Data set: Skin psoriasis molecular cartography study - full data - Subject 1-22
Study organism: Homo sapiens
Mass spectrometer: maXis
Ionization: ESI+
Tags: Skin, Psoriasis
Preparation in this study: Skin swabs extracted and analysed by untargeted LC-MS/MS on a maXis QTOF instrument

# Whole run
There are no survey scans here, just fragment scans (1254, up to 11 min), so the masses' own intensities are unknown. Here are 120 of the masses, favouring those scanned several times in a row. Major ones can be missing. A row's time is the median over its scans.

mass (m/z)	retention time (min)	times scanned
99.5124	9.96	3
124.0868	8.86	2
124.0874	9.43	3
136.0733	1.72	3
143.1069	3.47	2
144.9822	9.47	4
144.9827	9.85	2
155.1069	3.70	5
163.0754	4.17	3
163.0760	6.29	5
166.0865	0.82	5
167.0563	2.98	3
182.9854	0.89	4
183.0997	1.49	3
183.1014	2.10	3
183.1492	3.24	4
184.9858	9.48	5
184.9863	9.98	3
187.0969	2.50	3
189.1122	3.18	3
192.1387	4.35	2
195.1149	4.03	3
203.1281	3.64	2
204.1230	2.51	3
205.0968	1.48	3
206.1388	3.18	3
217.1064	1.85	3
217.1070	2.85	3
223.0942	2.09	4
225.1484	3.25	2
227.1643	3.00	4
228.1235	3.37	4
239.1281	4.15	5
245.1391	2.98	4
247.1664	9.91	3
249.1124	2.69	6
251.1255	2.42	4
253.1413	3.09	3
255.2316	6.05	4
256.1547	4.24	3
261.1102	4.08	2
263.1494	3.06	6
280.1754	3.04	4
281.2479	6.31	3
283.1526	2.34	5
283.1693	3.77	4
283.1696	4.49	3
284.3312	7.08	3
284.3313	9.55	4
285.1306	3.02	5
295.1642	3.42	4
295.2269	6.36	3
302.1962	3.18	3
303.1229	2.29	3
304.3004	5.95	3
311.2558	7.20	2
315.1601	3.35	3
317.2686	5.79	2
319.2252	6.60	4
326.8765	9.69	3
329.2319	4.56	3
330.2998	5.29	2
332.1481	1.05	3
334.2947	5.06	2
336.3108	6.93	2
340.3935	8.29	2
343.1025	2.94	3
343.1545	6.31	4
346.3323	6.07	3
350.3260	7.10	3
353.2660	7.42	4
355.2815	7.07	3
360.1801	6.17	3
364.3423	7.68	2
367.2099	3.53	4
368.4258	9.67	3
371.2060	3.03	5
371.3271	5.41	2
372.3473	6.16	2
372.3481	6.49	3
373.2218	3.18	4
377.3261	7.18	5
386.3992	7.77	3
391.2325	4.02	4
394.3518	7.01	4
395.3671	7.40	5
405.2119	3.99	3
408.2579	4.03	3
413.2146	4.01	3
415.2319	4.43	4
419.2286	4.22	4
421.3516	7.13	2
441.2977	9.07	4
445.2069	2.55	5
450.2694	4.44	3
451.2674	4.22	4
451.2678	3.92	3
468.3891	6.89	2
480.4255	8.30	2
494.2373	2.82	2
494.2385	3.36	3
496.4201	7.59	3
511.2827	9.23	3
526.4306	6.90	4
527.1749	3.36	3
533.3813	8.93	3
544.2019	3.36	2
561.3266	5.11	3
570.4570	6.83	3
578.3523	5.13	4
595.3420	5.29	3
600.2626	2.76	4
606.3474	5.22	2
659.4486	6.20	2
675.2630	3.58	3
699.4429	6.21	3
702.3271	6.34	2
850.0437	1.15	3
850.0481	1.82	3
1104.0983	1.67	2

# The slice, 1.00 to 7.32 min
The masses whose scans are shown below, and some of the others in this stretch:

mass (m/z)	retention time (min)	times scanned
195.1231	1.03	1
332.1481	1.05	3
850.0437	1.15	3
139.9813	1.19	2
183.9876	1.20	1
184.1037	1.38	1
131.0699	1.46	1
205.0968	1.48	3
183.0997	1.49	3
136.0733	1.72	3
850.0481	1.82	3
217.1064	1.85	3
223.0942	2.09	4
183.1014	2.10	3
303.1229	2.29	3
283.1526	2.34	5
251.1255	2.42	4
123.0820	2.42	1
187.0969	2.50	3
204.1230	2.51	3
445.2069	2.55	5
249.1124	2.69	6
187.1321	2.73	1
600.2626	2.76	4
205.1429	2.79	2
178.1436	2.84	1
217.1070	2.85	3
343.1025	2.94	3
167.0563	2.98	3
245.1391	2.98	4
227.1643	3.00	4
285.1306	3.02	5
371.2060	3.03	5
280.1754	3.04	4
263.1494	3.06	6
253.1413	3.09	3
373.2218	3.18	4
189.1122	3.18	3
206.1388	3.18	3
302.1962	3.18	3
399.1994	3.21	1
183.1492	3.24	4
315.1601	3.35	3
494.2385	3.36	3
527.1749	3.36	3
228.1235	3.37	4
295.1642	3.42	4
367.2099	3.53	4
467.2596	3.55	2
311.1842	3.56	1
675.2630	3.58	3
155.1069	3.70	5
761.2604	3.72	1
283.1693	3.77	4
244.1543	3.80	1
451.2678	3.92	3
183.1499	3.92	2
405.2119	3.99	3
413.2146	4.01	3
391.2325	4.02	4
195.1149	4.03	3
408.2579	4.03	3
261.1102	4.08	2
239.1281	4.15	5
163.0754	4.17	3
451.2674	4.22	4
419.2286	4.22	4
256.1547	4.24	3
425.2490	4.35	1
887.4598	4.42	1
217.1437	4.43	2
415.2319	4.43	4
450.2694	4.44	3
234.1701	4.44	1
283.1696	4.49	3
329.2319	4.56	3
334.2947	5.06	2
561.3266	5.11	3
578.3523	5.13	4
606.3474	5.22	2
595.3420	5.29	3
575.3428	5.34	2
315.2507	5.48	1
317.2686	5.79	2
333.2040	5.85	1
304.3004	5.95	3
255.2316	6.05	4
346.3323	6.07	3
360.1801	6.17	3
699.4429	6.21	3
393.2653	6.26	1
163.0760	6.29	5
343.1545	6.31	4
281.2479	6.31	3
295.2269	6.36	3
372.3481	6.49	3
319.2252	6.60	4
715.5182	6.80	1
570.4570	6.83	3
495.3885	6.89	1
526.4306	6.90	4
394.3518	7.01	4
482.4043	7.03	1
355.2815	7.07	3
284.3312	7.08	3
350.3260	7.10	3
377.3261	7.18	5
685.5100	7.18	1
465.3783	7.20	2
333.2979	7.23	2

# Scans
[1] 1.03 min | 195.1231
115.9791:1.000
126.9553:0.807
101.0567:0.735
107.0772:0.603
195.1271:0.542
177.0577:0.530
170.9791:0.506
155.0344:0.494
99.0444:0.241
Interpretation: Best ion formula, uncertain: C8H19O5+. This ion alone may not settle the call. Much of the strong signal is not assigned to this ion.

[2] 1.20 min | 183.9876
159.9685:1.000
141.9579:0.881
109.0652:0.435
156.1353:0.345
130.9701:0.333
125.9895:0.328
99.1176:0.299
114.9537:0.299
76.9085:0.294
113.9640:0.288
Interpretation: Unknown.

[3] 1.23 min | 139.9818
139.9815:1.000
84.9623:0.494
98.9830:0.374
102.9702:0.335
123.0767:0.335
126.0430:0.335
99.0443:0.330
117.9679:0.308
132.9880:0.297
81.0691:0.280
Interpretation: Reads as inorganic or metal-containing ion. This scan alone may not settle the call. (p = 0.54)

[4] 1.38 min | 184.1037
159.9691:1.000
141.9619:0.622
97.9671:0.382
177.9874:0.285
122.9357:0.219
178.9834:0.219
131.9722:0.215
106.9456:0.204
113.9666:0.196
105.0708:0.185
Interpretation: Unknown.

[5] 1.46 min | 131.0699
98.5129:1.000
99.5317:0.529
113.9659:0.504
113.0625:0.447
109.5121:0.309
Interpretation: Likely formula C6H10O3 ([M+H]+, ion C6H11O3+). Much of the strong signal is not assigned to this ion.

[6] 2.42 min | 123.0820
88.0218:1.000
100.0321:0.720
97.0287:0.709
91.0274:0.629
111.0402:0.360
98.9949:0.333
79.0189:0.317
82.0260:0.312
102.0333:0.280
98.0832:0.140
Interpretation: Small ions: 79.0189 C5H3O+.

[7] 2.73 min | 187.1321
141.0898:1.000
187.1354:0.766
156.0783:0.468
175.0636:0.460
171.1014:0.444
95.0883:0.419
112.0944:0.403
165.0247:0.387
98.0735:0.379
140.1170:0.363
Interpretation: Mass differences fit C2H6O to 141.0898.

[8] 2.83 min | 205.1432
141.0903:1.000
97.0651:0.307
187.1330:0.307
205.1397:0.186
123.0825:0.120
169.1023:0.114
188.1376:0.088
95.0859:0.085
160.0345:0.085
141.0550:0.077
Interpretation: Likely formula C10H20O4 ([M+H]+, ion C10H21O4+). (p = 0.92).
Fragment ions: 95.0859 C7H11+ | 97.0651 C6H9O+ | 141.0903 C8H13O2+ | 187.1330 C10H19O3+ (H2O lost)

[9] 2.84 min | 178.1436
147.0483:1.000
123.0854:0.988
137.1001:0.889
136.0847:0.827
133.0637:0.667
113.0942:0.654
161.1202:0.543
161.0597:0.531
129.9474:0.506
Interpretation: Best ion formula, uncertain: C8H20NO3+. Much of the strong signal is not assigned to this ion.

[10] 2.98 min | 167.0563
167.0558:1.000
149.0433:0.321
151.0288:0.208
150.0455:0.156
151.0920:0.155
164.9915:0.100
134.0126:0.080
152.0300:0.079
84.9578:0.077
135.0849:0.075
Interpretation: Best ion formula, uncertain: C5H11O6+. This scan alone may not settle the call.

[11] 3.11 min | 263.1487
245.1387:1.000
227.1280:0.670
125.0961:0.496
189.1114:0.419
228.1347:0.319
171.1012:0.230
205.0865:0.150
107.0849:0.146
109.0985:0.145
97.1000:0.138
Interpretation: Likely formula C12H22O6 ([M+H]+, ion C12H23O6+). (p = 0.93).
Fragment ions: 97.1000 C7H13+ | 107.0849 C8H11+ | 125.0961 C8H13O+ | 171.1012 C9H15O3+ (C3H8O3 lost) | 189.1114 C9H17O4+ (C3H6O2 lost) | 227.1280 C12H19O4+ (2 H2O lost) | 245.1387 C12H21O5+ (H2O lost)

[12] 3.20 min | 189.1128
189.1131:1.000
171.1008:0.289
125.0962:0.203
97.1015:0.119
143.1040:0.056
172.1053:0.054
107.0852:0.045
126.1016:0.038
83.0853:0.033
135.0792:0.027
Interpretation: [M+H]+, C9H16O4, O=C(O)CCCCCCCC(=O)O, Azelaic acid [level 2].
Fragment ions: 83.0853 C6H11+ | 97.1015 C7H13+ (C2H4O4 lost) | 107.0852 C8H11+ | 125.0962 C8H13O+ (CH2O2 + H2O lost) | 135.0792 C9H11O+ (3 H2O lost) | 171.1008 C9H15O3+ (H2O lost) | 189.1131 C9H17O4+ precursor

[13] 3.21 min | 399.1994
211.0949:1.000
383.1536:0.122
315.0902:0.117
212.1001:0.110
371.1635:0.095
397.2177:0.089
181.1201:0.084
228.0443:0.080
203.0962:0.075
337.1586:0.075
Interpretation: Appears at about the same time as scan 12, and the two masses fit one molecule, C9H16O4, as [M+H]+ there and [2M+Na]+ here. So this ion is probably C18H32NaO8+.
Fragment ions: 181.1201 C9H18NaO2+

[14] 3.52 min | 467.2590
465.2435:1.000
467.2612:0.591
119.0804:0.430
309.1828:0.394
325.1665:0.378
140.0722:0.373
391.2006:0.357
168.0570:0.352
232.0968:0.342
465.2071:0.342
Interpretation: Small ions: 119.0804 C4H11N2O2+.

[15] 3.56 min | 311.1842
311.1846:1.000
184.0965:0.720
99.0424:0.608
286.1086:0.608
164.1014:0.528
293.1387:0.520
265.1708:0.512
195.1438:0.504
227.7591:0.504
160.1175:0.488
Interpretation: Unassigned.

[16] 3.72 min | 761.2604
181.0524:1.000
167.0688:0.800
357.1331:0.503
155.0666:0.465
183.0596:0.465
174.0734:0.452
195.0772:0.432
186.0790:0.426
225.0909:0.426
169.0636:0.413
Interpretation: Likely formula C37H44O17 ([M+H]+, ion C37H45O17+). This scan alone may not settle the call. (p = 0.83).
Fragment ions: 167.0688 C9H11O3+ | 169.0636 C12H9O+ | 225.0909 C15H13O2+ | 357.1331 C20H21O6+
Possible structures for C37H44O17 [M+H]+ (probability): COc1cc(C(=O)OCC2OC(Oc3c(OC)cc(C4OCC5C(c6cc(OC)c(O)c(OC)c6)OCC45)cc3OC)C(O)C(O)C2O)cc(OC)c1O (in silico) (0.17) | something else (0.83)

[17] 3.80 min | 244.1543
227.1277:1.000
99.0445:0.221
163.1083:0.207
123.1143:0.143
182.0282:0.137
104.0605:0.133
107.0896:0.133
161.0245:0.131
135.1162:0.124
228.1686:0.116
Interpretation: The ion is C12H22NO4+. (p = 0.99).
Fragment ions: 99.0445 C5H7O2+ | 135.1162 C10H15+ | 227.1277 C12H19O4+ (NH3 lost)

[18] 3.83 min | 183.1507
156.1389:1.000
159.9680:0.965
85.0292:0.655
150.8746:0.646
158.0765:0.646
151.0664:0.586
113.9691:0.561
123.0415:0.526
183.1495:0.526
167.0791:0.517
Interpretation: Mass differences fit HCN to 156.1389. Small ions: 156.1389 C9H18NO+.

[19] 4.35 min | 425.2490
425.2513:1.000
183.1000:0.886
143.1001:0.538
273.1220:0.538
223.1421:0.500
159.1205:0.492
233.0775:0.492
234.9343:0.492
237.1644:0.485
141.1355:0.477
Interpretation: Not annotated.

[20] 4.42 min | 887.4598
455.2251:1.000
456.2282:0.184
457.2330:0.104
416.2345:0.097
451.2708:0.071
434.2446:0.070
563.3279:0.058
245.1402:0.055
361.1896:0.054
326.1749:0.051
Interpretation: Best ion formula, uncertain: C42H72NaO18+.
Fragment ions: 451.2708 C25H39O7+ | 563.3279 C24H51O14+

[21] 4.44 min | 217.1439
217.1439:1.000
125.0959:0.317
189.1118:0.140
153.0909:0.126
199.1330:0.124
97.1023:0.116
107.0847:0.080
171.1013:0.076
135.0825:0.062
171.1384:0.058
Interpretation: The ion is C11H21O4+. (p = 0.98).
Fragment ions: 97.1023 C7H13+ | 107.0847 C8H11+ | 125.0959 C8H13O+ (C3H8O3 lost) | 153.0909 C9H13O2+ | 171.1013 C9H15O3+ (C2H6O lost) | 171.1384 C10H19O2+ (CH2O2 lost) | 189.1118 C9H17O4+ (C2H4 lost) | 199.1330 C11H19O3+ (H2O lost) | 217.1439 C11H21O4+ precursor

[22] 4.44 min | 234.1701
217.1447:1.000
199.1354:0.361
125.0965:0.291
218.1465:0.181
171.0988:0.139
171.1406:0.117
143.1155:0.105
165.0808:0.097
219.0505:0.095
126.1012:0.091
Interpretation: Tentatively azelaic acid monoethyl ester, CCOC(=O)CCCCCCCC(=O)O (C11H20O4, [M+NH4]+). This scan alone may not settle the call. (p = 0.62).
Fragment ions: 125.0965 C8H13O+ | 217.1447 C11H21O4+ (NH3 lost)
Possible structures for C11H20O4 [M+NH4]+ (probability): azelaic acid monoethyl ester, CCOC(=O)CCCCCCCC(=O)O (0.62) | something else (0.38)

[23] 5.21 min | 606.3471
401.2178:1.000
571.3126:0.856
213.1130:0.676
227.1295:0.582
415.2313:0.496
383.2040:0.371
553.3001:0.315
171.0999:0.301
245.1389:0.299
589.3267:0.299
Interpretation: The ion is C29H52NO12+. (p = 0.98).
Fragment ions: 213.1130 C11H17O4+ | 227.1295 C15H17NO+• | 245.1389 C12H21O5+ | 383.2040 C20H31O7+ | 401.2178 C20H33O8+ | 415.2313 C21H35O8+ | 553.3001 C29H45O10+ (2 H2O + NH3 lost) | 571.3126 C29H47O11+ (H2O + NH3 lost)

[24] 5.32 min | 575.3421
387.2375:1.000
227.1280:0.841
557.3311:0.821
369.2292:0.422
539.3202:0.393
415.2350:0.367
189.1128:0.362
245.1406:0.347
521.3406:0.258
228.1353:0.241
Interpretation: Likely formula C29H50O11 ([M+H]+, ion C29H51O11+). (p = 0.90).
Fragment ions: 189.1128 C9H17O4+ | 227.1280 C12H19O4+ | 369.2292 C20H33O6+ | 387.2375 C20H35O7+ | 415.2350 C21H35O8+ | 539.3202 C29H47O9+ (2 H2O lost) | 557.3311 C29H49O10+ (H2O lost)

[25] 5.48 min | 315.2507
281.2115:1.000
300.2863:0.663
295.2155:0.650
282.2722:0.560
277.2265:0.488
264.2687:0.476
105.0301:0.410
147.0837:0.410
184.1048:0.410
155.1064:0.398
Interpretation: Best ion formula, uncertain: C18H35O4+. This scan alone may not settle the call. Much of the strong signal is not assigned to this ion.

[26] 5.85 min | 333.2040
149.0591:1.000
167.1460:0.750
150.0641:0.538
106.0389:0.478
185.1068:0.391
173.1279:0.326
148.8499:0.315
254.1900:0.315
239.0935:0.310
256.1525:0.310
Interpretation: The ion is C18H30NaO4+. This ion alone may not settle the call.

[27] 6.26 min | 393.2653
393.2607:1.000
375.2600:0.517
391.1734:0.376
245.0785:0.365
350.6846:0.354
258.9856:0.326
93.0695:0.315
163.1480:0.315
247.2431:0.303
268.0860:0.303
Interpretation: Small ions: 163.1480 C12H19+, 93.0695 C7H9+.

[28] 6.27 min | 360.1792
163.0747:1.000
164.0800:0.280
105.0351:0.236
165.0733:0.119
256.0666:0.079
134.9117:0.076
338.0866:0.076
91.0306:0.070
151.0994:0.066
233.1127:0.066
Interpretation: The ion is C20H26NO5+. (p = 0.96).
Fragment ions: 163.0747 C10H11O2+

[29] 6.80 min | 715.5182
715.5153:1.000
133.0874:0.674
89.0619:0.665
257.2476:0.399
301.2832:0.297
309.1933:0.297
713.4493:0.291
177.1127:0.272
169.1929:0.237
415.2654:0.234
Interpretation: Likely formula C36H74O13 ([M+H]+, ion C36H75O13+). Much of the strong signal is not assigned to this ion.

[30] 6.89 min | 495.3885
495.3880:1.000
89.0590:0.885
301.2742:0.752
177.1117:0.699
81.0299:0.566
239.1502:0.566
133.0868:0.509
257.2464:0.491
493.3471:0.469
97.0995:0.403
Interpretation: Best ion formula, uncertain: C26H55O8+. Much of the strong signal is not assigned to this ion.

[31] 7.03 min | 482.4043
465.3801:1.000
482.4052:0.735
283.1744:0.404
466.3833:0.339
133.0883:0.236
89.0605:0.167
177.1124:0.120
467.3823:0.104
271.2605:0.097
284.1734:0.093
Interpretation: The ion is C25H56NO7+. (p = 0.94).
Fragment ions: 283.1744 C12H27O7+ | 465.3801 C25H53O7+ (NH3 lost) | 482.4052 C25H56NO7+ precursor

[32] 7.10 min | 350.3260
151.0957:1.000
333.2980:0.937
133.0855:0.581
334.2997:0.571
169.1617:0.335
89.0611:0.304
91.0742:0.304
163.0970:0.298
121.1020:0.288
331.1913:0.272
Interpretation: [M+NH4]+ of C19H40O4; probably 2-[2-(2-tridecoxyethoxy)ethoxy]ethanol, CCCCCCCCCCCCCOCCOCCOCCO or a near isomer. (p = 0.72).
Fragment ions: 91.0742 C4H11O2+ | 121.1020 C9H13+ | 151.0957 C6H15O4+ | 163.0970 C7H15O4+ | 333.2980 C19H41O4+ (NH3 lost)

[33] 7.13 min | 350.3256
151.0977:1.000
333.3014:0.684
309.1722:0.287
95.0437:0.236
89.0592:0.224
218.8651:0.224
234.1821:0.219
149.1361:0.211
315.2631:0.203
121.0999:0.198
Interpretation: Best ion formula, uncertain: C19H44NO4+.

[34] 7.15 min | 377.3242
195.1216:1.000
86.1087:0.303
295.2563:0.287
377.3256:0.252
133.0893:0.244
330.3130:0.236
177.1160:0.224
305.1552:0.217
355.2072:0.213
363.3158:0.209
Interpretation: Best ion formula, uncertain: C21H45O5+. This scan alone may not settle the call.

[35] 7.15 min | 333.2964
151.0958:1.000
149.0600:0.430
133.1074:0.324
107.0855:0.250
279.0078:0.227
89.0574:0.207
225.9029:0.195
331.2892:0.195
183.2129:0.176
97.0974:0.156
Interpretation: Small ions: 107.0855 C8H11+.

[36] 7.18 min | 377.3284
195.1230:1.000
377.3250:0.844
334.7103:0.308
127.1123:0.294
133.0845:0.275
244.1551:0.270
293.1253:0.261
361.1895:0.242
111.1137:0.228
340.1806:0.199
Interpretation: Best ion formula, uncertain: C21H45O5+. This scan alone may not settle the call.

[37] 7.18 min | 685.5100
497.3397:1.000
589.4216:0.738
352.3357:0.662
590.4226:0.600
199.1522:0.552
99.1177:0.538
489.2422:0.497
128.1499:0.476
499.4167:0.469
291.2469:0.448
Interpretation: Best ion formula, uncertain: C35H73O12+. This ion alone may not settle the call. Much of the strong signal is not assigned to this ion.

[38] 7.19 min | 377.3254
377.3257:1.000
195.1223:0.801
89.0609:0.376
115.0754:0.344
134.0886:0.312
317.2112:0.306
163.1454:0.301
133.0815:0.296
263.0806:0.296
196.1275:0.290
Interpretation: Best ion formula, uncertain: C21H45O5+. This scan alone may not settle the call. Much of the strong signal is not assigned to this ion.

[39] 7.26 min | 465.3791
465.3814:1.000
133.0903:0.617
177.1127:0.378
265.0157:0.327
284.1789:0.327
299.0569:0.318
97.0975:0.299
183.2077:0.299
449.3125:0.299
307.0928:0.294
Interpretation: Best ion formula, uncertain: C25H53O7+. Much of the strong signal is not assigned to this ion.

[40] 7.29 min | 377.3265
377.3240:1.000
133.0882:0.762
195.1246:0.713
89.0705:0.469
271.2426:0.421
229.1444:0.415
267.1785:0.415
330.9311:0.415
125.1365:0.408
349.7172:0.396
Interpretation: The ion is C21H45O5+. This scan alone may not settle the call. Much of the strong signal is not assigned to this ion.

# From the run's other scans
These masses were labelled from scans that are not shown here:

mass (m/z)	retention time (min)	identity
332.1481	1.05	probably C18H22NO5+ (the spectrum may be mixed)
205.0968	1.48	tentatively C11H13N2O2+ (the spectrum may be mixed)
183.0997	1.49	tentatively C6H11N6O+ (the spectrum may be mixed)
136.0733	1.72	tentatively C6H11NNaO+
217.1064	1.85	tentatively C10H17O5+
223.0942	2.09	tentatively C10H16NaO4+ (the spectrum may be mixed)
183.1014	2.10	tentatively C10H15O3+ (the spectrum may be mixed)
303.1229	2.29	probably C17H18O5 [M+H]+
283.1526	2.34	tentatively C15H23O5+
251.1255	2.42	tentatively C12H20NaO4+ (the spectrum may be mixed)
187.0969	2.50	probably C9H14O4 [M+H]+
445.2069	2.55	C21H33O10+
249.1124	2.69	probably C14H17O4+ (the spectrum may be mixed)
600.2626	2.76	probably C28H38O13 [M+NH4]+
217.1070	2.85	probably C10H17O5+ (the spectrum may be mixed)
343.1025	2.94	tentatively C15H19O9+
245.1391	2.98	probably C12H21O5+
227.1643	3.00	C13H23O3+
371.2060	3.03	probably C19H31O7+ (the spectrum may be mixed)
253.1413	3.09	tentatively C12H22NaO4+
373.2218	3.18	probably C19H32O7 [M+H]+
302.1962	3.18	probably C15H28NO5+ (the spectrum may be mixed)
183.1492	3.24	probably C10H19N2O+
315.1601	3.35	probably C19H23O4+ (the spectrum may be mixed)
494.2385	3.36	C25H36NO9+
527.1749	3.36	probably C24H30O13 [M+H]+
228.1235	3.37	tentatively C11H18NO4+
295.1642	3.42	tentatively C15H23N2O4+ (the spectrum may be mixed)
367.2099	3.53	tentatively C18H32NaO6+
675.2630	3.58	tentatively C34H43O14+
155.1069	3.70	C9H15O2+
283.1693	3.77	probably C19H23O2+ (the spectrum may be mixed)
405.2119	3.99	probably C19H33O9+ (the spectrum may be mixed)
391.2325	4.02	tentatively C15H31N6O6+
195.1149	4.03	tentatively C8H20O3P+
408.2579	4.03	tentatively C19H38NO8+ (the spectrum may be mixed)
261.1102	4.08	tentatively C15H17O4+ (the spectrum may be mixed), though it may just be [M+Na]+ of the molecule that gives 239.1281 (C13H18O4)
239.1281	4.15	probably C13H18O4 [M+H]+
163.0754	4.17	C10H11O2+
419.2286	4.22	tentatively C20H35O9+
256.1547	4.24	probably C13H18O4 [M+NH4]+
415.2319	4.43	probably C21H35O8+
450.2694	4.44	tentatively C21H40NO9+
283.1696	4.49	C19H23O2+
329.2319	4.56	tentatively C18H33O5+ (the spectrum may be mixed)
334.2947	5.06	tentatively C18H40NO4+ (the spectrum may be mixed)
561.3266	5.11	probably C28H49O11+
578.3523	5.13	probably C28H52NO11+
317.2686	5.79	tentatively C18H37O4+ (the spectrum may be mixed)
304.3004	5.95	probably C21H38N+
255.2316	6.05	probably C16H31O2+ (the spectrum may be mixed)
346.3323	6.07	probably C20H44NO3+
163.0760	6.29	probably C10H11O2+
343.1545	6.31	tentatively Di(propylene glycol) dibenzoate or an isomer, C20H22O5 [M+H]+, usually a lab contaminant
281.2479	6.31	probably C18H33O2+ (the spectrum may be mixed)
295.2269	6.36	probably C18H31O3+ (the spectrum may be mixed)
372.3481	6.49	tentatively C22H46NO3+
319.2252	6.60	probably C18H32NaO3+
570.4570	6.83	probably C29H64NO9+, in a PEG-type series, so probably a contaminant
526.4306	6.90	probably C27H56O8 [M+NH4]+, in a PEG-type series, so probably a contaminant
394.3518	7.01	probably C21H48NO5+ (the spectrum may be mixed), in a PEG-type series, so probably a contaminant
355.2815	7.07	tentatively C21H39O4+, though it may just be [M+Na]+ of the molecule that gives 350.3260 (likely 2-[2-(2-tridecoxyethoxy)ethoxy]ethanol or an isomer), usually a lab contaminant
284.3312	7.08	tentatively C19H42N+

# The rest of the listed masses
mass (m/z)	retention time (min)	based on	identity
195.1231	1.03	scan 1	tentatively C8H19O5+ (the spectrum may be mixed)
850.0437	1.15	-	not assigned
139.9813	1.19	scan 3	probably an inorganic or metal-containing ion
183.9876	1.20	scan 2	not assigned
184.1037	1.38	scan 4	not assigned
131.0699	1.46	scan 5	probably C6H10O3 [M+H]+ (the spectrum may be mixed)
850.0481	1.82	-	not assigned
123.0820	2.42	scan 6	not assigned
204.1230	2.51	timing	probably [M+NH4]+ of the molecule that gives 187.0969 (C9H14O4)
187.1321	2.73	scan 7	not assigned
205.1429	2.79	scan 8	probably C10H20O4 [M+H]+
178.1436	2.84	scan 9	tentatively C8H20NO3+ (the spectrum may be mixed)
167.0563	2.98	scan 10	tentatively C5H11O6+
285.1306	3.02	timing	probably [M+Na]+ of the molecule that gives 263.1494 (C12H22O6)
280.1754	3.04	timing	probably [M+NH4]+ of the molecule that gives 263.1494 (C12H22O6)
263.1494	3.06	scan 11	probably C12H22O6 [M+H]+
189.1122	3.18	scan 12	putatively Azelaic acid, C9H16O4 [M+H]+
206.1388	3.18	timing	probably [M+NH4]+ of the molecule that gives 189.1122 (putatively Azelaic acid)
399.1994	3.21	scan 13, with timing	probably [2M+Na]+ of the molecule that gives 189.1122 (putatively Azelaic acid)
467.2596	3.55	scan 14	not assigned
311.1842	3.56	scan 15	not assigned
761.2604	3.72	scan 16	probably C37H44O17 [M+H]+
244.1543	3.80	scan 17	C12H22NO4+
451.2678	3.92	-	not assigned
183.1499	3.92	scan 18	not assigned
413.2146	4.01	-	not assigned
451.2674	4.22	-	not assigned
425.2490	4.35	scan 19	not assigned
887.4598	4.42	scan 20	tentatively C42H72NaO18+
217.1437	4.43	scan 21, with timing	probably [M+H]+ of the molecule that gives 234.1701 (tentatively azelaic acid monoethyl ester)
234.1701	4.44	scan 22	tentatively azelaic acid monoethyl ester, C11H20O4 [M+NH4]+
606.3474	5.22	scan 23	C29H52NO12+
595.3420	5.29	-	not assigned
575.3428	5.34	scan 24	probably C29H50O11 [M+H]+
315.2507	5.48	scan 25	tentatively C18H35O4+ (the spectrum may be mixed)
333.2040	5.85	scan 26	probably C18H30NaO4+
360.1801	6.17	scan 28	C20H26NO5+
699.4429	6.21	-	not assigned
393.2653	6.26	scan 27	not assigned
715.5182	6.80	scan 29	probably C36H74O13 [M+H]+ (the spectrum may be mixed)
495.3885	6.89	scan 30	tentatively C26H55O8+ (the spectrum may be mixed)
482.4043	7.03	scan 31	C25H56NO7+, in a PEG-type series, so probably a contaminant
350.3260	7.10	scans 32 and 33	likely 2-[2-(2-tridecoxyethoxy)ethoxy]ethanol or an isomer, C19H40O4 [M+NH4]+, usually a lab contaminant
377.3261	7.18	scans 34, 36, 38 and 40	tentatively C21H45O5+
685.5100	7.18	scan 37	tentatively C35H73O12+ (the spectrum may be mixed)
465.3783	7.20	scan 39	tentatively C25H53O7+ (the spectrum may be mixed)
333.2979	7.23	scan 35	not assigned

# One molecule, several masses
- At 2.50 min, 2 masses probably come from one molecule, C9H14O4: 187.0969 [M+H]+ and 204.1230 [M+NH4]+.
- At 3.06 min, 3 masses probably come from one molecule, C12H22O6: 263.1494 [M+H]+, 285.1306 [M+Na]+ and 280.1754 [M+NH4]+.
- At 3.18 min, 3 masses probably come from one molecule, putatively Azelaic acid (C9H16O4): 189.1122 [M+H]+, 206.1388 [M+NH4]+ and 399.1994 [2M+Na]+.
- At 4.44 min, 2 masses probably come from one molecule, tentatively azelaic acid monoethyl ester (C11H20O4): 234.1701 [M+NH4]+ and 217.1437 [M+H]+.